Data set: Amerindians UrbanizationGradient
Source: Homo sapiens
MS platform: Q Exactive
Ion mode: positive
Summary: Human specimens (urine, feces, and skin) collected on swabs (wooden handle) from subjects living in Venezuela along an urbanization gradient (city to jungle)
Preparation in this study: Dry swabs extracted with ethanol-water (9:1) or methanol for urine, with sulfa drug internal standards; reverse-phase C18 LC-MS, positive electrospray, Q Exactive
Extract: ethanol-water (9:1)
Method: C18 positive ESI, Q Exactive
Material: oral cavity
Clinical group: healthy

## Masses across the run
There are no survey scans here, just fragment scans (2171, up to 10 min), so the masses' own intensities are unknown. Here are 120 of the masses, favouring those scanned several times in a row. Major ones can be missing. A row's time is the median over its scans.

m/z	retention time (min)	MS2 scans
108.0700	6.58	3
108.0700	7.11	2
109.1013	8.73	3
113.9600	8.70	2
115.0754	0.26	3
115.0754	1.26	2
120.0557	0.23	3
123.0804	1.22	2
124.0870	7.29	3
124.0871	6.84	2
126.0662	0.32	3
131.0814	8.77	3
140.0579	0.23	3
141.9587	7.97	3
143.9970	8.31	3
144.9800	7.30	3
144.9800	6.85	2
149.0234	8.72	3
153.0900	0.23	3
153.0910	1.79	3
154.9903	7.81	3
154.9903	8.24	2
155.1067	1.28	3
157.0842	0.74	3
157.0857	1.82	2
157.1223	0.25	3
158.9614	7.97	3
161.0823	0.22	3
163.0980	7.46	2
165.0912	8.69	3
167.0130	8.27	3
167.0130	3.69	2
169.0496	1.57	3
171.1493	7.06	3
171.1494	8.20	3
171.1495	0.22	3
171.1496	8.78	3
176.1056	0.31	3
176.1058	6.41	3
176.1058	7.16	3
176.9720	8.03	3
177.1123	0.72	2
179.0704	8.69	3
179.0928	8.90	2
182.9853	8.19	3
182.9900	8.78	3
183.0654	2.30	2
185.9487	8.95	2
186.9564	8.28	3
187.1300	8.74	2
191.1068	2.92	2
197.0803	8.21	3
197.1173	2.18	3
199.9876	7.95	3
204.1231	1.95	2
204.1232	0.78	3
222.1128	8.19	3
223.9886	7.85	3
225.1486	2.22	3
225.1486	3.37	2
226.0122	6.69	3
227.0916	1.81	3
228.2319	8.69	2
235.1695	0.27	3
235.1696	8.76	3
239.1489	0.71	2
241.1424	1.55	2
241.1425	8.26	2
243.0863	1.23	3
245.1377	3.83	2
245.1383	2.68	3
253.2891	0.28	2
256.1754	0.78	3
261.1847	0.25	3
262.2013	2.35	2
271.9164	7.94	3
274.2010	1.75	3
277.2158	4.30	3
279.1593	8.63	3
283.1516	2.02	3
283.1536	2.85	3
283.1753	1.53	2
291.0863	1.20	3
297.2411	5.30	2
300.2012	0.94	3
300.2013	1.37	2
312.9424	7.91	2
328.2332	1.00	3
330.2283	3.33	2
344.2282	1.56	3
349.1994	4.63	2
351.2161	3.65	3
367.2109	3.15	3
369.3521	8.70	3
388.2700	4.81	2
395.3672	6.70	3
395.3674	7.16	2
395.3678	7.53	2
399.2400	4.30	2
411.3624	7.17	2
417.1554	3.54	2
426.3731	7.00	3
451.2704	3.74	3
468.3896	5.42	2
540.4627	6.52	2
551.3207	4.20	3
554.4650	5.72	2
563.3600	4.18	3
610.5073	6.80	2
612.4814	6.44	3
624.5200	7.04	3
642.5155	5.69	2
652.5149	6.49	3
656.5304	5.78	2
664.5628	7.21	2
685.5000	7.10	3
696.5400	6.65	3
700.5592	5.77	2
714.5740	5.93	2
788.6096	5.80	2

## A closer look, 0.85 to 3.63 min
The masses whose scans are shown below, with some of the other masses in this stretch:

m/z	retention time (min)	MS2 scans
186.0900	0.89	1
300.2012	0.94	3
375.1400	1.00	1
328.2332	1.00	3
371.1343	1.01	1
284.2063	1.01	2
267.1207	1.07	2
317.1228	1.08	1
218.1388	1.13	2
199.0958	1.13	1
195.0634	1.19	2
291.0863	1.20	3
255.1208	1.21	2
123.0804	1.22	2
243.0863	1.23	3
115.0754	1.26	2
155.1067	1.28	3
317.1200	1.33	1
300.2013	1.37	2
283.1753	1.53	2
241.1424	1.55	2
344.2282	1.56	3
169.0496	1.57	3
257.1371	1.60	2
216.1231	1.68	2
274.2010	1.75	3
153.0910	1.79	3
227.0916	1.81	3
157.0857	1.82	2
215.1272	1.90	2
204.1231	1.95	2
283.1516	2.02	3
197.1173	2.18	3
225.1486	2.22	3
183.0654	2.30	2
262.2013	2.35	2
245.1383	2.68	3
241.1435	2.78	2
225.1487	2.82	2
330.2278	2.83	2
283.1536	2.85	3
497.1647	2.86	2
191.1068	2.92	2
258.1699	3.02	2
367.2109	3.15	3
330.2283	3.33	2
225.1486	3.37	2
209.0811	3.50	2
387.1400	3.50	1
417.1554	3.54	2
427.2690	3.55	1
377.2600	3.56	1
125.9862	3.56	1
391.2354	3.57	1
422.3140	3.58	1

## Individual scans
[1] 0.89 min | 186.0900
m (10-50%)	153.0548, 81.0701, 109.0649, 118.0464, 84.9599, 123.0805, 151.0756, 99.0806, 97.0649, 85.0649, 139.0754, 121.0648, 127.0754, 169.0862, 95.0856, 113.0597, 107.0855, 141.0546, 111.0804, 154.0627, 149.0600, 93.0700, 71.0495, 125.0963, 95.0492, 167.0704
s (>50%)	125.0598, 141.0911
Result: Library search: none. No confident formula. Low-mass fragments fit 107.0855 C8H11+, 97.0649 C6H9O+, 95.0856 C7H11+, 93.0700 C7H9+, 81.0701 C6H9+, 71.0495 C4H7O+.

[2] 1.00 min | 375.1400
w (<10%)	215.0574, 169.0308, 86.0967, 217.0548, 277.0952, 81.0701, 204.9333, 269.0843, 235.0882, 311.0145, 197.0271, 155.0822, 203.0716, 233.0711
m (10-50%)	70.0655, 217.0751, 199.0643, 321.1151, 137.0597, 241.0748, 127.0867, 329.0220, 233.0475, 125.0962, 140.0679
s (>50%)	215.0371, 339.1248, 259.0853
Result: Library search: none. No confident formula. Low-mass fragments fit 86.0967 C5H12N+, 81.0701 C6H9+, 70.0655 C4H8N+. Possible markers: 70.0655 (proline immonium).

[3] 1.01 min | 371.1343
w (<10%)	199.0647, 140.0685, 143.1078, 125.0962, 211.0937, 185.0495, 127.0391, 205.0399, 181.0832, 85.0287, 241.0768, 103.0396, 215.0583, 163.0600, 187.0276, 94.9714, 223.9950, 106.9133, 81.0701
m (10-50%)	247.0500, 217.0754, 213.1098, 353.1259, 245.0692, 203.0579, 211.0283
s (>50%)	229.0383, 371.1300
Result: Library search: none. No confident formula. Low-mass fragments fit 103.0396 C4H7O3+, 85.0287 C4H5O2+.

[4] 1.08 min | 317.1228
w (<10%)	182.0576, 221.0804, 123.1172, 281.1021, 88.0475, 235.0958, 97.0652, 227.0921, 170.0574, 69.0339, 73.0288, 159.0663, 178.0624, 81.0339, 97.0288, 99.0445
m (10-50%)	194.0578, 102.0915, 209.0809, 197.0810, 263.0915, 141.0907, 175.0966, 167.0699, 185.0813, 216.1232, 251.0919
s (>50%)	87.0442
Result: Tentative composition C14H21O8+. Estimated probability 0.57.
Fragment ions: 69.0339 C4H5O+; 73.0288 C3H5O2+; 87.0442 C4H7O2+; 97.0652 C6H9O+; 123.1172 C9H15+ (C5H6O8 lost); 141.0907 C8H13O2+ (C6H8O6 lost); 159.0663 C7H11O4+ (C7H10O4 lost); 167.0699 C9H11O3+ (C5H10O5 lost); 175.0966 C8H15O4+ (C6H6O4 lost); 185.0813 C9H13O4+ (C5H8O4 lost); 194.0578 C10H10O4+•; 197.0810 C10H13O4+ (C4H8O4 lost); 209.0809 C11H13O4+ (C3H8O4 lost); 221.0804 C12H13O4+; 227.0921 C11H15O5+ (C3H6O3 lost); 235.0958 C13H15O4+; 251.0919 C13H15O5+; 263.0915 C14H15O5+ (3 H2O lost); 281.1021 C14H17O6+ (2 H2O lost)

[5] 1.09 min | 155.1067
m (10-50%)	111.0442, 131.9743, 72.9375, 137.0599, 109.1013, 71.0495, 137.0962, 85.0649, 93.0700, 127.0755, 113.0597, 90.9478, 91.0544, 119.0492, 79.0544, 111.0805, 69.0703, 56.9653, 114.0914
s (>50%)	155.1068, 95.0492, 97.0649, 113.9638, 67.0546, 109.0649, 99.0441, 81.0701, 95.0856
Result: C9H15O2+; most likely C9H14O2 as [M+H]+. No structure assigned. Estimated probability 0.90.
Fragment ions: 67.0546 C5H7+ (C4H8O2 lost); 69.0703 C5H9+ (C4H6O2 lost); 71.0495 C4H7O+ (C5H8O lost); 79.0544 C6H7+ (C3H8O2 lost); 81.0701 C6H9+ (C3H6O2 lost); 85.0649 C5H9O+ (C4H6O lost); 91.0544 C7H7+; 93.0700 C7H9+ (C2H6O2 lost); 95.0492 C6H7O+ (C3H8O lost); 95.0856 C7H11+ (C2H4O2 lost); 97.0649 C6H9O+ (C3H6O lost); 99.0441 C5H7O2+ (C4H8 lost); 109.0649 C7H9O+ (C2H6O lost); 109.1013 C8H13+ (CH2O2 lost); 111.0442 C6H7O2+ (C3H8 lost); 111.0805 C7H11O+ (C2H4O lost); 113.0597 C6H9O2+ (C3H6 lost); 127.0755 C7H11O2+ (C2H4 lost); 137.0962 C9H13O+ (H2O lost); 155.1068 C9H15O2+ (precursor)

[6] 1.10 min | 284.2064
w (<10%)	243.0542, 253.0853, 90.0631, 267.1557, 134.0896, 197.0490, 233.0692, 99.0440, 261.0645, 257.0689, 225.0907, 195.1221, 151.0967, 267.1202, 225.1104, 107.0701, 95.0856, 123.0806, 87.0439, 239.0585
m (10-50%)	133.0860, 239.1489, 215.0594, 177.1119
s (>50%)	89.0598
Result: C12H30NO6+; most likely C12H26O6 as [M+NH4]+. No structure assigned. Estimated probability 0.85. Likely class: Organooxygen compounds.
Ranked candidates for C12H26O6 [M+NH4]+: 30% 3,6,9,12,15-Pentaoxaheptadecan-1-ol, CCOCCOCCOCCOCCOCCO; 70% other
Fragment ions: 89.0598 C4H9O2+; 239.1489 C10H23O6+ (C2H7N lost)

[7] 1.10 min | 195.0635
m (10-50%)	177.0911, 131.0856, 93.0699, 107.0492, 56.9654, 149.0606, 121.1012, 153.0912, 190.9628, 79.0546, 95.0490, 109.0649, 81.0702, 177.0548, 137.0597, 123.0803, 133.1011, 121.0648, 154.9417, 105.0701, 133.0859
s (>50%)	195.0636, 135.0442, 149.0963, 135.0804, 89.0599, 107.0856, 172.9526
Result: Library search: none. No confident formula. Low-mass fragments fit 107.0856 C8H11+, 105.0701 C8H9+, 93.0699 C7H9+, 89.0599 C4H9O2+, 81.0702 C6H9+, 79.0546 C6H7+. Possible markers: 89.0599 (polyethylene glycol unit).

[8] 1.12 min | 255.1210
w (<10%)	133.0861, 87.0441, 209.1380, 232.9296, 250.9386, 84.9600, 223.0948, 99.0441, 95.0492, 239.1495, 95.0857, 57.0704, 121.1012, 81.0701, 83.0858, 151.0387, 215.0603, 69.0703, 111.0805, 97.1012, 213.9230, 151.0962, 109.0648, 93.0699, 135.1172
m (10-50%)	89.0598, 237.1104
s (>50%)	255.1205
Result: C11H20NaO5+; most likely C11H20O5 as [M+Na]+. No structure assigned. Estimated probability 0.75.
Fragment ions: 57.0704 C4H9+ (C7H11NaO5 lost); 69.0703 C5H9+ (C6H11NaO5 lost); 81.0701 C6H9+ (C5H11NaO5 lost); 83.0858 C6H11+ (C5H9NaO5 lost); 87.0441 C4H7O2+ (C7H13NaO3 lost); 89.0598 C4H9O2+ (C7H11NaO3 lost); 93.0699 C7H9+; 95.0492 C6H7O+; 95.0857 C7H11+ (C4H9NaO5 lost); 97.1012 C7H13+ (C4H7NaO5 lost); 99.0441 C5H7O2+ (C6H13NaO3 lost); 109.0648 C7H9O+; 111.0805 C7H11O+ (C4H9NaO4 lost); 135.1172 C10H15+; 151.0962 C6H15O4+ (C5H5NaO lost); 223.0948 C10H16NaO4+ (CH4O lost); 237.1104 C11H18NaO4+ (H2O lost); 255.1205 C11H20NaO5+ (precursor)

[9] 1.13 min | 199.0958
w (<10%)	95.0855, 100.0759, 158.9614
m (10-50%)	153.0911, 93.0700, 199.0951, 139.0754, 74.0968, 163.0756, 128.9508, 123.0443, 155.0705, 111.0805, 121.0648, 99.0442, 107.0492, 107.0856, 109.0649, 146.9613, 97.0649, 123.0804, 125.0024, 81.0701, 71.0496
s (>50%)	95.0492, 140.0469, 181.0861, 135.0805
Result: Composition C10H15O4+; not identified further. A better scan would help confirm this. Estimated probability 0.95.
Fragment ions: 71.0496 C4H7O+ (C6H8O3 lost); 81.0701 C6H9+ (C4H6O4 lost); 93.0700 C7H9+ (C3H6O4 lost); 95.0492 C6H7O+ (C4H8O3 lost); 95.0855 C7H11+ (C3H4O4 lost); 97.0649 C6H9O+ (C4H6O3 lost); 99.0442 C5H7O2+ (C5H8O2 lost); 107.0492 C7H7O+ (C3H8O3 lost); 107.0856 C8H11+ (C2H4O4 lost); 109.0649 C7H9O+ (C3H6O3 lost); 111.0805 C7H11O+ (C3H4O3 lost); 121.0648 C8H9O+ (C2H6O3 lost); 123.0443 C7H7O2+ (C3H8O2 lost); 135.0805 C9H11O+ (CH2O2 + H2O lost); 139.0754 C8H11O2+ (C2H4O2 lost); 140.0469 C7H8O3+•; 153.0911 C9H13O2+ (CH2O2 lost); 155.0705 C8H11O3+ (C2H4O lost); 163.0756 C10H11O2+ (2 H2O lost); 181.0861 C10H13O3+ (H2O lost); 199.0951 C10H15O4+ (precursor)

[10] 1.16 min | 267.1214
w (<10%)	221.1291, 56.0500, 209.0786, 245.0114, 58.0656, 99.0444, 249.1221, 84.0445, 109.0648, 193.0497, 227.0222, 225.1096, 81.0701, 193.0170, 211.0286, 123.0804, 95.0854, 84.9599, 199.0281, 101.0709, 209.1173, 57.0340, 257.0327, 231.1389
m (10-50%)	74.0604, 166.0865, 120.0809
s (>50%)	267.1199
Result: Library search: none. No confident formula. Low-mass fragments fit 120.0809 C8H10N+, 74.0604 C3H8NO+, 56.0500 C3H6N+. Possible markers: 120.0809 (phenylalanine immonium).

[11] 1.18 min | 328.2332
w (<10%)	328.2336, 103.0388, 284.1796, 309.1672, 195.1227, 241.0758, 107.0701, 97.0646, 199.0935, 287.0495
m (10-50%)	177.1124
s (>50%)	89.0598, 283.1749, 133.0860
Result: Tentatively CCOCCOCCOCCOCCOCCOCCO (C14H30O7, [M+NH4]+). Estimated probability 0.63. Likely class: Organooxygen compounds.
Ranked candidates for C14H30O7 [M+NH4]+: 63% CCOCCOCCOCCOCCOCCOCCO; 37% other
Fragment ions: 89.0598 C4H9O2+; 177.1124 C8H17O4+; 283.1749 C12H27O7+ (C2H7N lost); 328.2336 C14H34NO7+ (precursor)

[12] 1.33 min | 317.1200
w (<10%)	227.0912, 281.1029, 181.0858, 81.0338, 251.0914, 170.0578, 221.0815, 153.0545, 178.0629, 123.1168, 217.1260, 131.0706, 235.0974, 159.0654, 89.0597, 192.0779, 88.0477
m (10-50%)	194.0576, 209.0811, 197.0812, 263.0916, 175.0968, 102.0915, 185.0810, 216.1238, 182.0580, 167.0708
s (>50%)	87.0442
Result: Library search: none. No confident formula. Low-mass fragments fit 131.0706 C6H11O3+, 123.1168 C9H15+, 89.0597 C4H9O2+, 87.0442 C4H7O2+, 81.0338 C5H5O+.

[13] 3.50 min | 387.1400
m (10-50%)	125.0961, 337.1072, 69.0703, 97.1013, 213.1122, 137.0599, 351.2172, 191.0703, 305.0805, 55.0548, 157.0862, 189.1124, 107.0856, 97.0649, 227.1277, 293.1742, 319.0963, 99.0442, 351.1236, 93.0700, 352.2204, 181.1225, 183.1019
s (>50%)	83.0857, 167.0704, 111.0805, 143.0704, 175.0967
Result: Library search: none. No confident formula. Low-mass fragments fit 157.0862 C8H13O3+, 107.0856 C8H11+, 97.1013 C7H13+, 93.0700 C7H9+, 83.0857 C6H11+, 69.0703 C5H9+, 55.0548 C4H7+.

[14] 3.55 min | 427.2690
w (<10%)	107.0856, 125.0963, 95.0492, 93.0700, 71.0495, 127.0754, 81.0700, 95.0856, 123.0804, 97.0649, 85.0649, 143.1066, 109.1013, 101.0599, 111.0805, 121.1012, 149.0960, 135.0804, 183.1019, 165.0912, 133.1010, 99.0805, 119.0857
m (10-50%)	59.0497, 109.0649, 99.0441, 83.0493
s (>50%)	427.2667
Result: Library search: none. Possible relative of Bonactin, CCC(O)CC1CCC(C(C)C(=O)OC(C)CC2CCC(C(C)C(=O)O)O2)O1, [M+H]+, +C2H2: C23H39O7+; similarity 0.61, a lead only. Ranked ion formulas (unconfirmed): C23H39O7+ 0.80. Assuming C23H39O7+: fragment formulas: 183.1019 C10H15O3+, 165.0912 C10H13O2+, 149.0960 C10H13O+, 143.1066 C8H15O2+, 135.0804 C9H11O+, 127.0754 C7H11O2+, 119.0857 C9H11+, 111.0805 C7H11O+, 109.1013 C8H13+, 109.0649 C7H9O+, 107.0856 C8H11+, 101.0599 C5H9O2+, 99.0805 C6H11O+, 99.0441 C5H7O2+, 97.0649 C6H9O+, 95.0856 C7H11+, 95.0492 C6H7O+, 93.0700 C7H9+, 85.0649 C5H9O+, 83.0493 C5H7O+, 81.0700 C6H9+, 71.0495 C4H7O+, 59.0497 C3H7O+.

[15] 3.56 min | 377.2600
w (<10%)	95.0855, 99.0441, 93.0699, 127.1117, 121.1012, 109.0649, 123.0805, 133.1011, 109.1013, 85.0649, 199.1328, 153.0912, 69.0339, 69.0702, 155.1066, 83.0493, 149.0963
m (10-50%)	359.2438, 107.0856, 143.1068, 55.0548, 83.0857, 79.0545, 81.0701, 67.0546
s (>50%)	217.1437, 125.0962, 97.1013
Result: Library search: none. No confident formula. Low-mass fragments fit 149.0963 C10H13O+, 109.1013 C8H13+, 107.0856 C8H11+, 97.1013 C7H13+, 95.0855 C7H11+, 93.0699 C7H9+, 85.0649 C5H9O+, 83.0857 C6H11+, 83.0493 C5H7O+, 81.0701 C6H9+, 79.0545 C6H7+, 69.0702 C5H9+, 69.0339 C4H5O+, 67.0546 C5H7+, 55.0548 C4H7+.

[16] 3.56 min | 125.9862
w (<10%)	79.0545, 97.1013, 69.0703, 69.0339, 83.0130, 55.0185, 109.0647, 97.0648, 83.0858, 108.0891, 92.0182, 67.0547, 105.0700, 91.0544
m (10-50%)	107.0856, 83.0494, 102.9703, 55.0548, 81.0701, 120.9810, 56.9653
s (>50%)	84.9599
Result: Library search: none. No confident formula.

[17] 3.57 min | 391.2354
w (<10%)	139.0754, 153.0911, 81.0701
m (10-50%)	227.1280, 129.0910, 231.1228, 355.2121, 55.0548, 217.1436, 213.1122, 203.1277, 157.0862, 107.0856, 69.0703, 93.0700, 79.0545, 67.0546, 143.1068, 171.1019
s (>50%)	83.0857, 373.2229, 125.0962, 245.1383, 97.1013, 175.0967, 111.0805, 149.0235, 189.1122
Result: Tentative composition C19H35O8+.
Fragment ions: 55.0548 C4H7+; 67.0546 C5H7+; 69.0703 C5H9+; 79.0545 C6H7+; 81.0701 C6H9+; 83.0857 C6H11+; 93.0700 C7H9+; 97.1013 C7H13+; 107.0856 C8H11+; 111.0805 C7H11O+; 129.0910 C7H13O2+; 139.0754 C8H11O2+; 143.1068 C8H15O2+; 149.0235 C8H5O3+; 153.0911 C9H13O2+; 157.0862 C8H13O3+; 171.1019 C9H15O3+; 175.0967 C8H15O4+; 189.1122 C9H17O4+; 203.1277 C10H19O4+ (C9H16O4 lost); 213.1122 C11H17O4+ (C8H18O4 lost); 217.1436 C11H21O4+ (C8H14O4 lost); 227.1280 C12H19O4+ (C7H16O4 lost); 231.1228 C11H19O5+ (C8H16O3 lost); 245.1383 C12H21O5+ (C7H14O3 lost); 355.2121 C19H31O6+ (2 H2O lost); 373.2229 C19H33O7+ (H2O lost)

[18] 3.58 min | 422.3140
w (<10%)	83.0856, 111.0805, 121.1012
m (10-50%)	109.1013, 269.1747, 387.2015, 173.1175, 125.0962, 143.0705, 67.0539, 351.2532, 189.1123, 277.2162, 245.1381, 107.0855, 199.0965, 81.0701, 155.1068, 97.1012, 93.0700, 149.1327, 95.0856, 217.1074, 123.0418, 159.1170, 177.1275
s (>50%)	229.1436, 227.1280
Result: Probably MG 18:1;O3, C21H40O7, as [M+NH4]+. Estimated probability 0.70.
Fragment ions: 67.0539 C5H7+; 81.0701 C6H9+; 83.0856 C6H11+; 93.0700 C7H9+; 95.0856 C7H11+; 97.1012 C7H13+; 107.0855 C8H11+; 109.1013 C8H13+; 111.0805 C7H11O+; 143.0705 C7H11O3+; 149.1327 C11H17+; 155.1068 C9H15O2+; 159.1170 C12H15+; 173.1175 C9H17O3+; 177.1275 C12H17O+; 189.1123 C9H17O4+; 199.0965 C10H15O4+; 217.1074 C10H17O5+; 227.1280 C12H19O4+; 229.1436 C12H21O4+; 277.2162 C18H29O2+; 351.2532 C21H35O4+

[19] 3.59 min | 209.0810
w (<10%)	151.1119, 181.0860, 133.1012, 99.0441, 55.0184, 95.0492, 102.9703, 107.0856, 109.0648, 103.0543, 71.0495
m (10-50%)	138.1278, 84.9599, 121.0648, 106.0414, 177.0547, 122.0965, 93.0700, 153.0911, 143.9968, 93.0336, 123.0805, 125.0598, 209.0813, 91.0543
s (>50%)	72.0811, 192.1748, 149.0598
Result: Composition C11H13O4+; not identified further. Some main peaks are unassigned, so the spectrum may be mixed.

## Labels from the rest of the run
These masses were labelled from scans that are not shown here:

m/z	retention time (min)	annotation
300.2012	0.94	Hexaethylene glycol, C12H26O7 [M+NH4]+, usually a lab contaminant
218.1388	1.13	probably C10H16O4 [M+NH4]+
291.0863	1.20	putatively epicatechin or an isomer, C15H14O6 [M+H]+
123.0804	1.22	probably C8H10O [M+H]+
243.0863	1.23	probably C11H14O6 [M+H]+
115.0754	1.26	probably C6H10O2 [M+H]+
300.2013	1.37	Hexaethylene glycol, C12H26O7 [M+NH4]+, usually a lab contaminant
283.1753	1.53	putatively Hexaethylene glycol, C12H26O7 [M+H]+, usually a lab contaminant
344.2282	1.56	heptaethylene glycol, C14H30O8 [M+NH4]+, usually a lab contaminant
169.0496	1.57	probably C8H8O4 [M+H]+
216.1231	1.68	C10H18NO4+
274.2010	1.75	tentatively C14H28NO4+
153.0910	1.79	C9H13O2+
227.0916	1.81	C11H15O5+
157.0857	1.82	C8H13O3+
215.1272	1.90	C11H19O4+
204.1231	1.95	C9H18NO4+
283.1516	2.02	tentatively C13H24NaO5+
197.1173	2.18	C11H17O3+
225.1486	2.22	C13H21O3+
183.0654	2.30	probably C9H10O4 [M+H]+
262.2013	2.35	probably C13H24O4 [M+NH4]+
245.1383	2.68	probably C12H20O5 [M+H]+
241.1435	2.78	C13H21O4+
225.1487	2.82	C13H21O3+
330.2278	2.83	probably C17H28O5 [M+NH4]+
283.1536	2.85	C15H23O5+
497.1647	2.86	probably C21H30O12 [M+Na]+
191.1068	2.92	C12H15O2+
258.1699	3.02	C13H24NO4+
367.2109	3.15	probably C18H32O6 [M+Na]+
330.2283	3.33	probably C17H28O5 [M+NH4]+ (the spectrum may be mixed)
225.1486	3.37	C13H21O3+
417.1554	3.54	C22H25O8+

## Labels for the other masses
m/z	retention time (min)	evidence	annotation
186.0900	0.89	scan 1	unlabelled
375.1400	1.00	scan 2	unlabelled
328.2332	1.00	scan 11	tentatively CCOCCOCCOCCOCCOCCOCCO, C14H30O7 [M+NH4]+, usually a lab contaminant
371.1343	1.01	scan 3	unlabelled
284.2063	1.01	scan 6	probably C12H26O6 [M+NH4]+
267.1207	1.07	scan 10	unlabelled
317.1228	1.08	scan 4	tentatively C14H21O8+
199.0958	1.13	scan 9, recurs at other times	probably C10H15O4+ (perhaps background, or a peak's tail)
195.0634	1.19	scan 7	unlabelled
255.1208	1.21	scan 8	probably C11H20O5 [M+Na]+
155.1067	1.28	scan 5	probably C9H14O2 [M+H]+
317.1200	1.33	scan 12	unlabelled
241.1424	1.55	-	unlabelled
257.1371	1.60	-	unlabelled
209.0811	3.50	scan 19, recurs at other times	probably C11H13O4+ (the spectrum may be mixed) (perhaps background, or a peak's tail)
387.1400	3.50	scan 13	unlabelled
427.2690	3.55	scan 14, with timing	probably [M+Na]+ of the molecule that gives 422.3140 (likely MG 18:1;O3)
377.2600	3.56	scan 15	unlabelled
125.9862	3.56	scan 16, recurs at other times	unlabelled (perhaps background, or a peak's tail)
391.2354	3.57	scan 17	tentatively C19H35O8+
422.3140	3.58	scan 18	likely MG 18:1;O3, C21H40O7 [M+NH4]+

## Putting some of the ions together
- At 3.58 min, 2 masses probably come from one molecule, likely MG 18:1;O3 (C21H40O7): 422.3140 [M+NH4]+ and 427.2690 [M+Na]+.